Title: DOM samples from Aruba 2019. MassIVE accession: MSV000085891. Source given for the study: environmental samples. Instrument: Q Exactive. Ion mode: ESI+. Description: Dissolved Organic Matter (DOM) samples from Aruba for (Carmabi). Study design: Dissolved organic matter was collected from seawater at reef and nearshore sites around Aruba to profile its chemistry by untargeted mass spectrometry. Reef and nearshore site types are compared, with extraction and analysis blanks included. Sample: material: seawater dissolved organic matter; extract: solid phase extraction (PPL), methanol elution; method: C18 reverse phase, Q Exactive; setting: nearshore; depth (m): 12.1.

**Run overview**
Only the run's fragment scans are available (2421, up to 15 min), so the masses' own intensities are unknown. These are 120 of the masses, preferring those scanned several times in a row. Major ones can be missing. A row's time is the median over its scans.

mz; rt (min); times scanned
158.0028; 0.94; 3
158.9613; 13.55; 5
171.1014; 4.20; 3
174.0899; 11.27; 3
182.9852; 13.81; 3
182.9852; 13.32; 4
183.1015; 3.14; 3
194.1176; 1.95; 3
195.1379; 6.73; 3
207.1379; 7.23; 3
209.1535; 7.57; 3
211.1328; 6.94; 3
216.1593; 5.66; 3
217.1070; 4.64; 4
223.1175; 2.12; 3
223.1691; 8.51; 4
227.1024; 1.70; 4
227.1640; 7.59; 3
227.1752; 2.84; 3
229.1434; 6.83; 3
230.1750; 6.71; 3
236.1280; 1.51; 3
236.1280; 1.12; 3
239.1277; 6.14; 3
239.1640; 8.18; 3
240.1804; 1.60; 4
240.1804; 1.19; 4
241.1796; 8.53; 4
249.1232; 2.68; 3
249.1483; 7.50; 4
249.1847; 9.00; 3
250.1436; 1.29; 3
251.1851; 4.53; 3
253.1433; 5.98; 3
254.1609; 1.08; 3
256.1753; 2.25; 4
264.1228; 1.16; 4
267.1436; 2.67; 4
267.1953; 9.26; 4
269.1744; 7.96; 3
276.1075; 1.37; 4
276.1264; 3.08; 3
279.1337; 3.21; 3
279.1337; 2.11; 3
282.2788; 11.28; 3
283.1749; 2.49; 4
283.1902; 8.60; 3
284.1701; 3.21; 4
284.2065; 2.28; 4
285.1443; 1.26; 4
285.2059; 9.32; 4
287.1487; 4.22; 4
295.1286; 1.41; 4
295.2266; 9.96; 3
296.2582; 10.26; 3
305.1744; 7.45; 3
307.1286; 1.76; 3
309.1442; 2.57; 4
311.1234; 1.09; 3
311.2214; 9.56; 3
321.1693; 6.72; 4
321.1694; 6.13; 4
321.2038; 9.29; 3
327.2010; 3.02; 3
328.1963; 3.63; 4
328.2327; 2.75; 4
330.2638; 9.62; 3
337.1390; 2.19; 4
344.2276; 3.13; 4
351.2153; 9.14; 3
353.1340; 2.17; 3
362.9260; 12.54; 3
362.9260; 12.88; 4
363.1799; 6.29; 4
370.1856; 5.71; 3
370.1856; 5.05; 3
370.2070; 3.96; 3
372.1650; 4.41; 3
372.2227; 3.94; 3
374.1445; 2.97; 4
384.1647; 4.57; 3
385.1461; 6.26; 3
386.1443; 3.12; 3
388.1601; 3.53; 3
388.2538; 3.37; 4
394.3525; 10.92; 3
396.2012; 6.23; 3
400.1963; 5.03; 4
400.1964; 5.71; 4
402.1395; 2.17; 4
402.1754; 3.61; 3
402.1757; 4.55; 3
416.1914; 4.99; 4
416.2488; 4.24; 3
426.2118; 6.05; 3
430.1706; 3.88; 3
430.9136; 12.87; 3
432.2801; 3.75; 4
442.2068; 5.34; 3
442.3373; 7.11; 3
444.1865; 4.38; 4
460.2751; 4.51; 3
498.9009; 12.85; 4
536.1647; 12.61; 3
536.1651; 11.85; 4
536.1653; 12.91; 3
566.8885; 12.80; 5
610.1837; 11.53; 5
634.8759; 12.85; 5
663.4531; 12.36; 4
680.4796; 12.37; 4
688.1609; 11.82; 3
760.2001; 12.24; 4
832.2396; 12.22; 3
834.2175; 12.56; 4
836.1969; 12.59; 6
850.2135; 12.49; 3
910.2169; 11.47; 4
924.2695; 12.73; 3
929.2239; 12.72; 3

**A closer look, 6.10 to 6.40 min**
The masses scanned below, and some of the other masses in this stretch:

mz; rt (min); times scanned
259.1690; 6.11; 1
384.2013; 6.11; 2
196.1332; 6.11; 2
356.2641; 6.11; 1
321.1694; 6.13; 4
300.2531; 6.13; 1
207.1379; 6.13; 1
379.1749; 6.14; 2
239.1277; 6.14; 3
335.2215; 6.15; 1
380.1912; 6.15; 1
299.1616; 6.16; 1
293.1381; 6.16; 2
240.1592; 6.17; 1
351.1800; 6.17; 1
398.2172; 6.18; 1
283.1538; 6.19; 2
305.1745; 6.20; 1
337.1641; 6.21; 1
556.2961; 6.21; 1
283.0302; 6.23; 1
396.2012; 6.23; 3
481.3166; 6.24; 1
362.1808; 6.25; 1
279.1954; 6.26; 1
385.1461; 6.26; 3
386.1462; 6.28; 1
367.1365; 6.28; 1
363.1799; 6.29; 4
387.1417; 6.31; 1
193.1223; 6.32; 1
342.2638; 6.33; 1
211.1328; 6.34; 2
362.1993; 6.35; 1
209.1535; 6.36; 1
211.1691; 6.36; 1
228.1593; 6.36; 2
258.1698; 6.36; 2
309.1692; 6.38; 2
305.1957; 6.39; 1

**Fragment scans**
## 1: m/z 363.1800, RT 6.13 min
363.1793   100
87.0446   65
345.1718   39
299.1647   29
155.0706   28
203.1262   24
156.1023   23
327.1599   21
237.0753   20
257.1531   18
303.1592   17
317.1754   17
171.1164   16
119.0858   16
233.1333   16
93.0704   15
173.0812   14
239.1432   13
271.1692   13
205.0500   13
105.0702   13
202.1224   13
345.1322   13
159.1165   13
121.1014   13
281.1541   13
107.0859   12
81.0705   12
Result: Ion C20H27O6+, likely [M+H]+ of C20H26O6; structure open. (p = 0.72).
Peak formulas, by exact mass: 81.0705 C6H9+; 87.0446 C4H7O2+; 93.0704 C7H9+; 105.0702 C8H9+; 107.0859 C8H11+; 119.0858 C9H11+; 121.1014 C9H13+; 155.0706 C8H11O3+; 159.1165 C12H15+; 171.1164 C13H15+ loss of C7H12O6; 173.0812 C8H13O4+ loss of C12H14O2; 205.0500 C11H9O4+ loss of C9H18O2; 233.1333 C18H17+; 237.0753 C12H13O5+ loss of C8H14O; 239.1432 C17H19O+ loss of C3H8O5; 257.1531 C17H21O2+ loss of C3H6O4; 271.1692 C18H23O2+ loss of C2H4O4; 281.1541 C19H21O2+; 299.1647 C19H23O3+ loss of CH2O2 + H2O; 303.1592 C18H23O4+ loss of C2H4O2; 317.1754 C19H25O4+ loss of CH2O2; 327.1599 C20H23O4+ loss of 2 H2O; 363.1793 C20H27O6+ (precursor)

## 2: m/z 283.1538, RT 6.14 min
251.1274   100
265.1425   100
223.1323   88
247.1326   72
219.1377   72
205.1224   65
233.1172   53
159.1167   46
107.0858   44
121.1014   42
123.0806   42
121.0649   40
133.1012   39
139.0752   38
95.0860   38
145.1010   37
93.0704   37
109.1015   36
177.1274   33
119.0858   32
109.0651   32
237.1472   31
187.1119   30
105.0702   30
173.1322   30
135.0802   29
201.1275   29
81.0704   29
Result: Ion C15H23O5+, likely [M+H]+ of C15H22O5; structure open. (p = 0.76).
Peak formulas, by exact mass: 81.0704 C6H9+; 93.0704 C7H9+ loss of C8H14O5; 95.0860 C7H11+ loss of C8H12O5; 105.0702 C8H9+ loss of C7H14O5; 107.0858 C8H11+ loss of C7H12O5; 109.0651 C7H9O+ loss of C8H14O4; 109.1015 C8H13+ loss of C7H10O5; 119.0858 C9H11+ loss of C6H12O5; 121.0649 C8H9O+ loss of C7H14O4; 121.1014 C9H13+ loss of C6H10O5; 123.0806 C8H11O+ loss of C7H12O4; 133.1012 C10H13+ loss of C5H10O5; 135.0802 C9H11O+ loss of C6H12O4; 139.0752 C8H11O2+ loss of C7H12O3; 145.1010 C11H13+ loss of C4H10O5; 159.1167 C12H15+ loss of C3H8O5; 173.1322 C13H17+ loss of C2H6O5; 177.1274 C12H17O+ loss of C3H6O4; 187.1119 C13H15O+; 201.1275 C14H17O+; 205.1224 C13H17O2+ loss of C2H6O3; 219.1377 C14H19O2+ loss of CH2O2 + H2O; 223.1323 C13H19O3+ loss of C2H4O2; 233.1172 C14H17O3+; 247.1326 C15H19O3+ loss of 2 H2O; 251.1274 C14H19O4+ loss of CH4O

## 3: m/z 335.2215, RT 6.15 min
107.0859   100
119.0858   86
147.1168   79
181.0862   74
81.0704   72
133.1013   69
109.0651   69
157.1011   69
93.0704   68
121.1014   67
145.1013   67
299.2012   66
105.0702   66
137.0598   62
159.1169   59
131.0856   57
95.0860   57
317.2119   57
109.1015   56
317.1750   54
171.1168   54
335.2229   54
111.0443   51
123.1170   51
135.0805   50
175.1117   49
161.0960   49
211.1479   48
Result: Ion C20H31O4+, likely [M+H]+ of C20H30O4; structure open. (p = 0.84).
Peak formulas, by exact mass: 81.0704 C6H9+; 93.0704 C7H9+; 95.0860 C7H11+; 105.0702 C8H9+; 107.0859 C8H11+; 109.0651 C7H9O+; 109.1015 C8H13+; 111.0443 C6H7O2+; 119.0858 C9H11+; 121.1014 C9H13+; 123.1170 C9H15+; 131.0856 C10H11+; 133.1013 C10H13+; 135.0805 C9H11O+; 137.0598 C8H9O2+ loss of C12H22O2; 145.1013 C11H13+ loss of C9H18O4; 147.1168 C11H15+ loss of C9H16O4; 157.1011 C12H13+ loss of C8H18O4; 159.1169 C12H15+ loss of C8H16O4; 161.0960 C11H13O+ loss of C9H18O3; 171.1168 C13H15+ loss of C7H16O4; 175.1117 C12H15O+ loss of C8H16O3; 181.0862 C10H13O3+ loss of C10H18O; 299.2012 C20H27O2+ loss of 2 H2O; 317.2119 C20H29O3+ loss of H2O; 335.2229 C20H31O4+ (precursor)

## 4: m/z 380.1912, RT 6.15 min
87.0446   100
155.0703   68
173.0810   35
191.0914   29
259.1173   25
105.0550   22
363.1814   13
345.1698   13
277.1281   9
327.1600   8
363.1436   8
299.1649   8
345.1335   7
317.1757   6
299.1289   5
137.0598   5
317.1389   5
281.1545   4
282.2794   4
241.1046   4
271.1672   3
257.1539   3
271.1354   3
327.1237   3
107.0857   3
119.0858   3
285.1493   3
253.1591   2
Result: Tentatively CC(O)CC(=O)OC(C)CC(=O)OC(C)CC(=O)OC(C)CC(=O)O (C16H26O9, [M+NH4]+). (p = 0.69). Class: Carboxylic acids and derivatives.
Structure candidates for C16H26O9 [M+NH4]+, most likely first: CC(O)CC(=O)OC(C)CC(=O)OC(C)CC(=O)OC(C)CC(=O)O 0.69; not listed 0.31
Peak formulas, by exact mass: 87.0446 C4H7O2+; 105.0550 C4H9O3+; 137.0598 C8H9O2+; 155.0703 C8H11O3+; 173.0810 C8H13O4+; 191.0914 C8H15O5+ loss of C8H15NO4; 259.1173 C12H19O6+ loss of C4H11NO3; 277.1281 C12H21O7+ loss of C4H9NO2

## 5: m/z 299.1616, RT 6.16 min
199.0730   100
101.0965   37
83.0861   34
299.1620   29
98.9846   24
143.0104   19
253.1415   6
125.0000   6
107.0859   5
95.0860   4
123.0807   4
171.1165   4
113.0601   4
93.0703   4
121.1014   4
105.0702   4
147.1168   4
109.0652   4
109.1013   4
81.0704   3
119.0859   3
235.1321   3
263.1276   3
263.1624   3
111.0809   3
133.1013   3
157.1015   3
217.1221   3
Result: Tentatively Bis(2-butoxyethyl) hydrogen phosphate, CCCCOCCOP(=O)(O)OCCOCCCC (C12H27O6P, [M+H]+). (p = 0.60). Class: Organic phosphoric acids and derivatives.
Structure candidates for C12H27O6P [M+H]+, most likely first: Bis(2-butoxyethyl) hydrogen phosphate, CCCCOCCOP(=O)(O)OCCOCCCC 0.60; not listed 0.40
Peak formulas, by exact mass: 83.0861 C6H11+; 95.0860 C7H11+; 98.9846 H4O4P+; 101.0965 C6H13O+ loss of C6H15O5P; 107.0859 C8H11+; 125.0000 C2H6O4P+ loss of C10H22O2; 143.0104 C2H8O5P+ loss of C10H20O; 199.0730 C6H16O5P+ loss of C6H12O; 299.1620 C12H28O6P+ (precursor)

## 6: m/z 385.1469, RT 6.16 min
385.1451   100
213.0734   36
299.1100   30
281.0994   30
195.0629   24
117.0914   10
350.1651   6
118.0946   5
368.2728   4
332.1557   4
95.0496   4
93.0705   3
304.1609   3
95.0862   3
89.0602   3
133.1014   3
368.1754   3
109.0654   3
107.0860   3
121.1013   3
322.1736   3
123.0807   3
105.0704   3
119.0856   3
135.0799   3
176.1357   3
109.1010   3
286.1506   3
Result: Low-mass fragments fit 133.1014 C10H13+, 123.0807 C8H11O+, 121.1013 C9H13+, 119.0856 C9H11+, 117.0914 C6H13O2+, 109.1010 C8H13+, 109.0654 C7H9O+, 107.0860 C8H11+, 105.0704 C8H9+, 95.0862 C7H11+, 95.0496 C6H7O+, 93.0705 C7H9+, 89.0602 C4H9O2+. Candidate ion formulas, none certain: C16H26NaO9+, score 0.33.

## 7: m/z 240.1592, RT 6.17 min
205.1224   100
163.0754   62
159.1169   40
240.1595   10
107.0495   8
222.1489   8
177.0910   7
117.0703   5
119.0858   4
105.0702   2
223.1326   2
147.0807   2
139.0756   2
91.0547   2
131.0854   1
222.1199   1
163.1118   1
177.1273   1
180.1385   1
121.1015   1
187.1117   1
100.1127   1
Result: The ion is C13H22NO3+. (p = 1.00). Class: Phenylpropanoic acids.
Peak formulas, by exact mass: 107.0495 C7H7O+ loss of C6H15NO2; 117.0703 C9H9+; 119.0858 C9H11+ loss of C4H11NO3; 159.1169 C12H15+; 163.0754 C10H11O2+; 177.0910 C11H13O2+; 205.1224 C13H17O2+ loss of H2O + NH3; 222.1489 C13H20NO2+ loss of H2O; 240.1595 C13H22NO3+ (precursor)

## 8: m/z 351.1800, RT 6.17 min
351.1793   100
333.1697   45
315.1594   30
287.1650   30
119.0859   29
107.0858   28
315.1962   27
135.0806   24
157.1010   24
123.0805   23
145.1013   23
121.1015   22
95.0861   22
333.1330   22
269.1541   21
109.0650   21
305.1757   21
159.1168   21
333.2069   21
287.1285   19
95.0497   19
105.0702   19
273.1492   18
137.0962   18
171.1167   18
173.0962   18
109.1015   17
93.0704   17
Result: The ion is C19H27O6+. (p = 1.00).
Peak formulas, by exact mass: 93.0704 C7H9+; 95.0497 C6H7O+; 95.0861 C7H11+; 105.0702 C8H9+; 107.0858 C8H11+; 109.0650 C7H9O+; 109.1015 C8H13+; 119.0859 C9H11+; 121.1015 C9H13+; 123.0805 C8H11O+; 135.0806 C9H11O+; 137.0962 C9H13O+; 145.1013 C11H13+; 157.1010 C12H13+ loss of C7H14O6; 159.1168 C12H15+ loss of C7H12O6; 171.1167 C13H15+ loss of C6H12O6; 173.0962 C12H13O+ loss of C7H14O5; 269.1541 C18H21O2+; 273.1492 C17H21O3+ loss of C2H6O3; 287.1285 C17H19O4+; 287.1650 C18H23O3+ loss of CH2O2 + H2O; 305.1757 C18H25O4+ loss of CH2O2; 315.1594 C19H23O4+ loss of 2 H2O; 333.1697 C19H25O5+ loss of H2O; 351.1793 C19H27O6+ (precursor)

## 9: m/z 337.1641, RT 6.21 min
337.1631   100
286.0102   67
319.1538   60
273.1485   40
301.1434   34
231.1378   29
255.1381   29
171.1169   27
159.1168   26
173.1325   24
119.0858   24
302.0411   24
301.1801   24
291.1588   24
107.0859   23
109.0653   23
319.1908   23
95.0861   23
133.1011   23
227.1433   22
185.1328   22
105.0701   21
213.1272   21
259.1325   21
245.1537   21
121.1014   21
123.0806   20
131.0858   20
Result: Ion C18H25O6+, likely [M+H]+ of C18H24O6; structure open. (p = 0.96).
Peak formulas, by exact mass: 95.0861 C7H11+; 105.0701 C8H9+; 107.0859 C8H11+; 109.0653 C7H9O+; 119.0858 C9H11+; 121.1014 C9H13+; 123.0806 C8H11O+; 131.0858 C10H11+; 133.1011 C10H13+; 159.1168 C12H15+ loss of C6H10O6; 171.1169 C13H15+ loss of C5H10O6; 173.1325 C13H17+ loss of C5H8O6; 185.1328 C14H17+ loss of C4H8O6; 213.1272 C15H17O+ loss of C3H8O5; 227.1433 C16H19O+ loss of C2H6O5; 231.1378 C15H19O2+ loss of C3H6O4; 245.1537 C16H21O2+ loss of C2H4O4; 255.1381 C17H19O2+; 259.1325 C16H19O3+ loss of C2H6O3; 273.1485 C17H21O3+ loss of CH2O2 + H2O; 291.1588 C17H23O4+ loss of CH2O2; 301.1434 C18H21O4+ loss of 2 H2O; 319.1538 C18H23O5+ loss of H2O; 337.1631 C18H25O6+ (precursor)

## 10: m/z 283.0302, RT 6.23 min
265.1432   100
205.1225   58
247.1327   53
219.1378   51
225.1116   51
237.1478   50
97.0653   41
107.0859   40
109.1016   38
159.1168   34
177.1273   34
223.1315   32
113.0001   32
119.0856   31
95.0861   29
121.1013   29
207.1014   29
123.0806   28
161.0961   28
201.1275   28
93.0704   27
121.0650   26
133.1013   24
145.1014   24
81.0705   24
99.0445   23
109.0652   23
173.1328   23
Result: Low-mass fragments fit 81.0705 C6H9+.

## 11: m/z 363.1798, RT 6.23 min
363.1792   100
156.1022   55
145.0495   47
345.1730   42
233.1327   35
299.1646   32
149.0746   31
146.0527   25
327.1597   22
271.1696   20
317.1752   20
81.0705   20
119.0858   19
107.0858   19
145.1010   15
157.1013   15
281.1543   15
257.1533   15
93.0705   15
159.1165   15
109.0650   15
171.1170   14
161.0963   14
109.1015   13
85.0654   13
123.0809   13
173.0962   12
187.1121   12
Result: Ion C20H27O6+, likely [M+H]+ of C20H26O6; structure open. (p = 0.79).
Peak formulas, by exact mass: 81.0705 C6H9+; 85.0654 C5H9O+; 93.0705 C7H9+; 107.0858 C8H11+; 109.0650 C7H9O+; 109.1015 C8H13+; 119.0858 C9H11+; 123.0809 C8H11O+; 145.0495 C6H9O4+; 145.1010 C11H13+; 157.1013 C12H13+; 159.1165 C12H15+; 161.0963 C11H13O+; 171.1170 C13H15+ loss of C7H12O6; 173.0962 C12H13O+ loss of C8H14O5; 187.1121 C13H15O+ loss of C7H12O5; 233.1327 C18H17+; 257.1533 C17H21O2+ loss of C3H6O4; 271.1696 C18H23O2+ loss of C2H4O4; 281.1543 C19H21O2+; 299.1646 C19H23O3+ loss of CH2O2 + H2O; 317.1752 C19H25O4+ loss of CH2O2; 327.1597 C20H23O4+ loss of 2 H2O; 363.1792 C20H27O6+ (precursor)

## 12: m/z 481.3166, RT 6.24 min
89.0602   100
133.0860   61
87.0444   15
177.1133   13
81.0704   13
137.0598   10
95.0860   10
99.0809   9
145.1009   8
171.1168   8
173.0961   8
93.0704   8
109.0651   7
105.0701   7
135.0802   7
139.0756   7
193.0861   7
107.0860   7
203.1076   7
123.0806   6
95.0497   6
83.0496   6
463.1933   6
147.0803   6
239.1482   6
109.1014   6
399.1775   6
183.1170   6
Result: Low-mass fragments fit 171.1168 C13H15+, 147.0803 C10H11O+, 145.1009 C11H13+, 139.0756 C8H11O2+, 135.0802 C9H11O+, 133.0860 C6H13O3+, 123.0806 C8H11O+, 109.1014 C8H13+, 109.0651 C7H9O+, 107.0860 C8H11+, 105.0701 C8H9+, 99.0809 C6H11O+, 95.0860 C7H11+, 95.0497 C6H7O+, 93.0704 C7H9+, 89.0602 C4H9O2+, 87.0444 C4H7O2+, 83.0496 C5H7O+, 81.0704 C6H9+. Candidate ion formulas, none certain: C27H45O7+, score 0.38.

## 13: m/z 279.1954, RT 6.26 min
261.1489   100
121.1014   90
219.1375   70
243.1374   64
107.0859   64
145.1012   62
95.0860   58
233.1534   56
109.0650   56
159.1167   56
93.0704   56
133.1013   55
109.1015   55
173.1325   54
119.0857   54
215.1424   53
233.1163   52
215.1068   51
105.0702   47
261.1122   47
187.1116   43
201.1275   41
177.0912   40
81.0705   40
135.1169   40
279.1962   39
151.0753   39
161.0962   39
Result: Ion C17H27O3+, likely [M+H]+ of C17H26O3; structure open. (p = 0.81).
Peak formulas, by exact mass: 81.0705 C6H9+ loss of C11H18O3; 93.0704 C7H9+ loss of C10H18O3; 95.0860 C7H11+ loss of C10H16O3; 105.0702 C8H9+ loss of C9H18O3; 107.0859 C8H11+ loss of C9H16O3; 109.0650 C7H9O+ loss of C10H18O2; 109.1015 C8H13+ loss of C9H14O3; 119.0857 C9H11+ loss of C8H16O3; 121.1014 C9H13+ loss of C8H14O3; 133.1013 C10H13+ loss of C7H14O3; 135.1169 C10H15+ loss of C7H12O3; 145.1012 C11H13+ loss of C6H14O3; 151.0753 C9H11O2+ loss of C8H16O; 159.1167 C12H15+ loss of C5H12O3; 161.0962 C11H13O+ loss of C6H14O2; 173.1325 C13H17+ loss of C4H10O3; 177.0912 C11H13O2+ loss of C6H14O; 201.1275 C14H17O+; 215.1424 C15H19O+; 219.1375 C14H19O2+ loss of C3H8O; 233.1534 C15H21O2+ loss of C2H6O; 279.1962 C17H27O3+ (precursor)

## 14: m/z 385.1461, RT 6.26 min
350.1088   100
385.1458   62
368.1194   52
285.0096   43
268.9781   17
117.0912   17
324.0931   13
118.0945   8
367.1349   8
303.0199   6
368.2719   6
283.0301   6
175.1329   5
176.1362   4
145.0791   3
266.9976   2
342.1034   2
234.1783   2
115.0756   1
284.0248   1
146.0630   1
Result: The ion is C16H26NaO9+. This scan alone may not settle the call.

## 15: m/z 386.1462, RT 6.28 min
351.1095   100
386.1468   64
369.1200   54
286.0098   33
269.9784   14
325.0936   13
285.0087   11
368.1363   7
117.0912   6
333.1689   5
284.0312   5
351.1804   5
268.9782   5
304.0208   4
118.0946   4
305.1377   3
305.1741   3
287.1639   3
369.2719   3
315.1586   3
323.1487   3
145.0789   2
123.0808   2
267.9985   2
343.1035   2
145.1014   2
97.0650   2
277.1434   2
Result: Precursor loses NH3 to 369.1200, H2O + NH3 to 351.1095. Low-mass fragments fit 117.0912 C6H13O2+.

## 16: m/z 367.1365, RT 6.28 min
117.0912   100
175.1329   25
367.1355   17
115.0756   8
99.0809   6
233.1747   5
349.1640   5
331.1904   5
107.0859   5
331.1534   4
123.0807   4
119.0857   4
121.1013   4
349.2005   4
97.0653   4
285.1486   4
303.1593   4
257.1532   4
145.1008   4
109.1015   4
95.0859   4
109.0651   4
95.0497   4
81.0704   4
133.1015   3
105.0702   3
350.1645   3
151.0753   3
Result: Best ion formula, uncertain: C16H24NaO8+. Another ion of the same compound would help confirm this. (p = 0.85).
Peak formulas, by exact mass: 99.0809 C6H11O+; 107.0859 C8H11+; 115.0756 C6H11O2+; 117.0912 C6H13O2+; 119.0857 C9H11+; 121.1013 C9H13+; 123.0807 C8H11O+; 175.1329 C9H19O3+ loss of C7H5NaO5; 367.1355 C16H24NaO8+ (precursor)

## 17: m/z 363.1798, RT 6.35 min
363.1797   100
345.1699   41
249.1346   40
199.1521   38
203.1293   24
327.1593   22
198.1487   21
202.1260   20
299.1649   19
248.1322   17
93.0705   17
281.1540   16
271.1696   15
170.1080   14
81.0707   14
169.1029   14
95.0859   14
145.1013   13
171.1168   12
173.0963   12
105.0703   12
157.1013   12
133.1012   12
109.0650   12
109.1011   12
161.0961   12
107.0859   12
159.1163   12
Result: Ion C20H27O6+, likely [M+H]+ of C20H26O6; structure open. (p = 0.83).
Structure candidates for C20H26O6 [M+H]+, most likely first: Nodosin, C=C1C(=O)C23CC1CC(O)C2C12COC(O)C1C(C)(C)CCC2OC3=O 0.43; not listed 0.57
Peak formulas, by exact mass: 81.0707 C6H9+; 93.0705 C7H9+; 95.0859 C7H11+; 105.0703 C8H9+; 107.0859 C8H11+; 109.0650 C7H9O+; 109.1011 C8H13+; 133.1012 C10H13+; 145.1013 C11H13+; 157.1013 C12H13+; 159.1163 C12H15+; 161.0961 C11H13O+; 171.1168 C13H15+ loss of C7H12O6; 173.0963 C12H13O+ loss of C8H14O5; 271.1696 C18H23O2+ loss of C2H4O4; 281.1540 C19H21O2+; 299.1649 C19H23O3+ loss of CH2O2 + H2O; 327.1593 C20H23O4+ loss of 2 H2O; 345.1699 C20H25O5+ loss of H2O; 363.1797 C20H27O6+ (precursor)

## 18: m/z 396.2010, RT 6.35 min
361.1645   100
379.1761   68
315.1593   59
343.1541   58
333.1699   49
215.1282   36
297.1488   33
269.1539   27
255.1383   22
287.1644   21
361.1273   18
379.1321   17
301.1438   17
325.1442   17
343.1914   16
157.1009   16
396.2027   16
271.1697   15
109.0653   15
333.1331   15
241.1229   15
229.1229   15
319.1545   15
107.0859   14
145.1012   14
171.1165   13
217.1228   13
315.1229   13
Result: Ion C20H30NO7+, likely [M+NH4]+ of C20H26O7; structure open. (p = 0.96).
Peak formulas, by exact mass: 107.0859 C8H11+; 109.0653 C7H9O+; 145.1012 C11H13+; 157.1009 C12H13+; 171.1165 C13H15+; 215.1282 C11H19O4+ loss of C9H11NO3; 217.1228 C14H17O2+ loss of C6H13NO5; 229.1229 C15H17O2+ loss of C5H13NO5; 255.1383 C17H19O2+; 269.1539 C18H21O2+; 271.1697 C18H23O2+ loss of C2H7NO5; 287.1644 C18H23O3+ loss of C2H7NO4; 297.1488 C19H21O3+; 301.1438 C18H21O4+; 315.1229 C18H19O5+; 315.1593 C19H23O4+; 319.1545 C18H23O5+ loss of C2H7NO2; 325.1442 C20H21O4+; 333.1331 C18H21O6+; 333.1699 C19H25O5+ loss of CH5NO2; 343.1541 C20H23O5+ loss of 2 H2O + NH3; 361.1645 C20H25O6+ loss of H2O + NH3; 379.1761 C20H27O7+ loss of NH3; 396.2027 C20H30NO7+ (precursor)

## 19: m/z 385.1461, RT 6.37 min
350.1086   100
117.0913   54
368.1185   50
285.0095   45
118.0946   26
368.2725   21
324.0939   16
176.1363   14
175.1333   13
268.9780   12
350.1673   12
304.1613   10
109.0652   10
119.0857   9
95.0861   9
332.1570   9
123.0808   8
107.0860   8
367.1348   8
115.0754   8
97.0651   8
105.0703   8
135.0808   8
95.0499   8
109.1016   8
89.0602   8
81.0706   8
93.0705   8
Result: Precursor loses H2O + NH3 to 350.1086. Low-mass fragments fit 135.0808 C9H11O+, 123.0808 C8H11O+, 119.0857 C9H11+, 117.0913 C6H13O2+, 115.0754 C6H11O2+, 109.1016 C8H13+, 109.0652 C7H9O+, 107.0860 C8H11+, 105.0703 C8H9+, 97.0651 C6H9O+, 95.0861 C7H11+, 89.0602 C4H9O2+.

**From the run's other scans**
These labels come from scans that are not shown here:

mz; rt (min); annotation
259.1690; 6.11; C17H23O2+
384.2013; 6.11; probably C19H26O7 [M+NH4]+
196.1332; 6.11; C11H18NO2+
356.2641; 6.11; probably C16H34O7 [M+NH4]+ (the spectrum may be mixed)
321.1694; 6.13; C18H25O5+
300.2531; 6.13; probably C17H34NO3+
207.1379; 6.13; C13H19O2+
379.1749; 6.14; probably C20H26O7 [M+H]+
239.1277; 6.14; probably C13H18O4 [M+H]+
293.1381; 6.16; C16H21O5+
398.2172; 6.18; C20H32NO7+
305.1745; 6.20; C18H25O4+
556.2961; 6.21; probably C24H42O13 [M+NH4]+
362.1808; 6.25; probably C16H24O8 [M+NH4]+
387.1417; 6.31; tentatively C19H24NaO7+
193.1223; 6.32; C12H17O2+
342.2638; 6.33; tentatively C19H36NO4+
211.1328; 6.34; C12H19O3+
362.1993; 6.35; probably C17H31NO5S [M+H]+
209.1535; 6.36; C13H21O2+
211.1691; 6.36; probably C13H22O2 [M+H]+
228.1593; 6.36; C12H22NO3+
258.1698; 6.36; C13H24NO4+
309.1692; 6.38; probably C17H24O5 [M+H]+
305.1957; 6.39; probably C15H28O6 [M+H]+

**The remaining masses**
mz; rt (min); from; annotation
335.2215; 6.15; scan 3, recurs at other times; probably C20H30O4 [M+H]+ (perhaps background, or a peak's tail)
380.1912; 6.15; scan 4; tentatively CC(O)CC(=O)OC(C)CC(=O)OC(C)CC(=O)OC(C)CC(=O)O, C16H26O9 [M+NH4]+
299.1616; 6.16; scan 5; tentatively Bis(2-butoxyethyl) hydrogen phosphate, C12H27O6P [M+H]+, usually a lab contaminant
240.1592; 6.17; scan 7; C13H22NO3+
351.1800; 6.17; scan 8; C19H27O6+
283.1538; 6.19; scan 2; probably C15H22O5 [M+H]+
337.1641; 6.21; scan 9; probably C18H24O6 [M+H]+
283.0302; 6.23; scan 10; no label
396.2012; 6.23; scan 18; probably C20H26O7 [M+NH4]+
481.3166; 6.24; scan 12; no label
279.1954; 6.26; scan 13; probably C17H26O3 [M+H]+
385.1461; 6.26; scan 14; probably C16H26NaO9+
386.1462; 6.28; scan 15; no label
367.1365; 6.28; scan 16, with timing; probably [M+Na]+ of the molecule that gives 362.1808 (C16H24O8)
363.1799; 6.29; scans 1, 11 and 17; probably C20H26O6 [M+H]+

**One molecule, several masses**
- At 6.25 min, 2 masses probably come from one molecule, C16H24O8: 362.1808 [M+NH4]+ and 367.1365 [M+Na]+.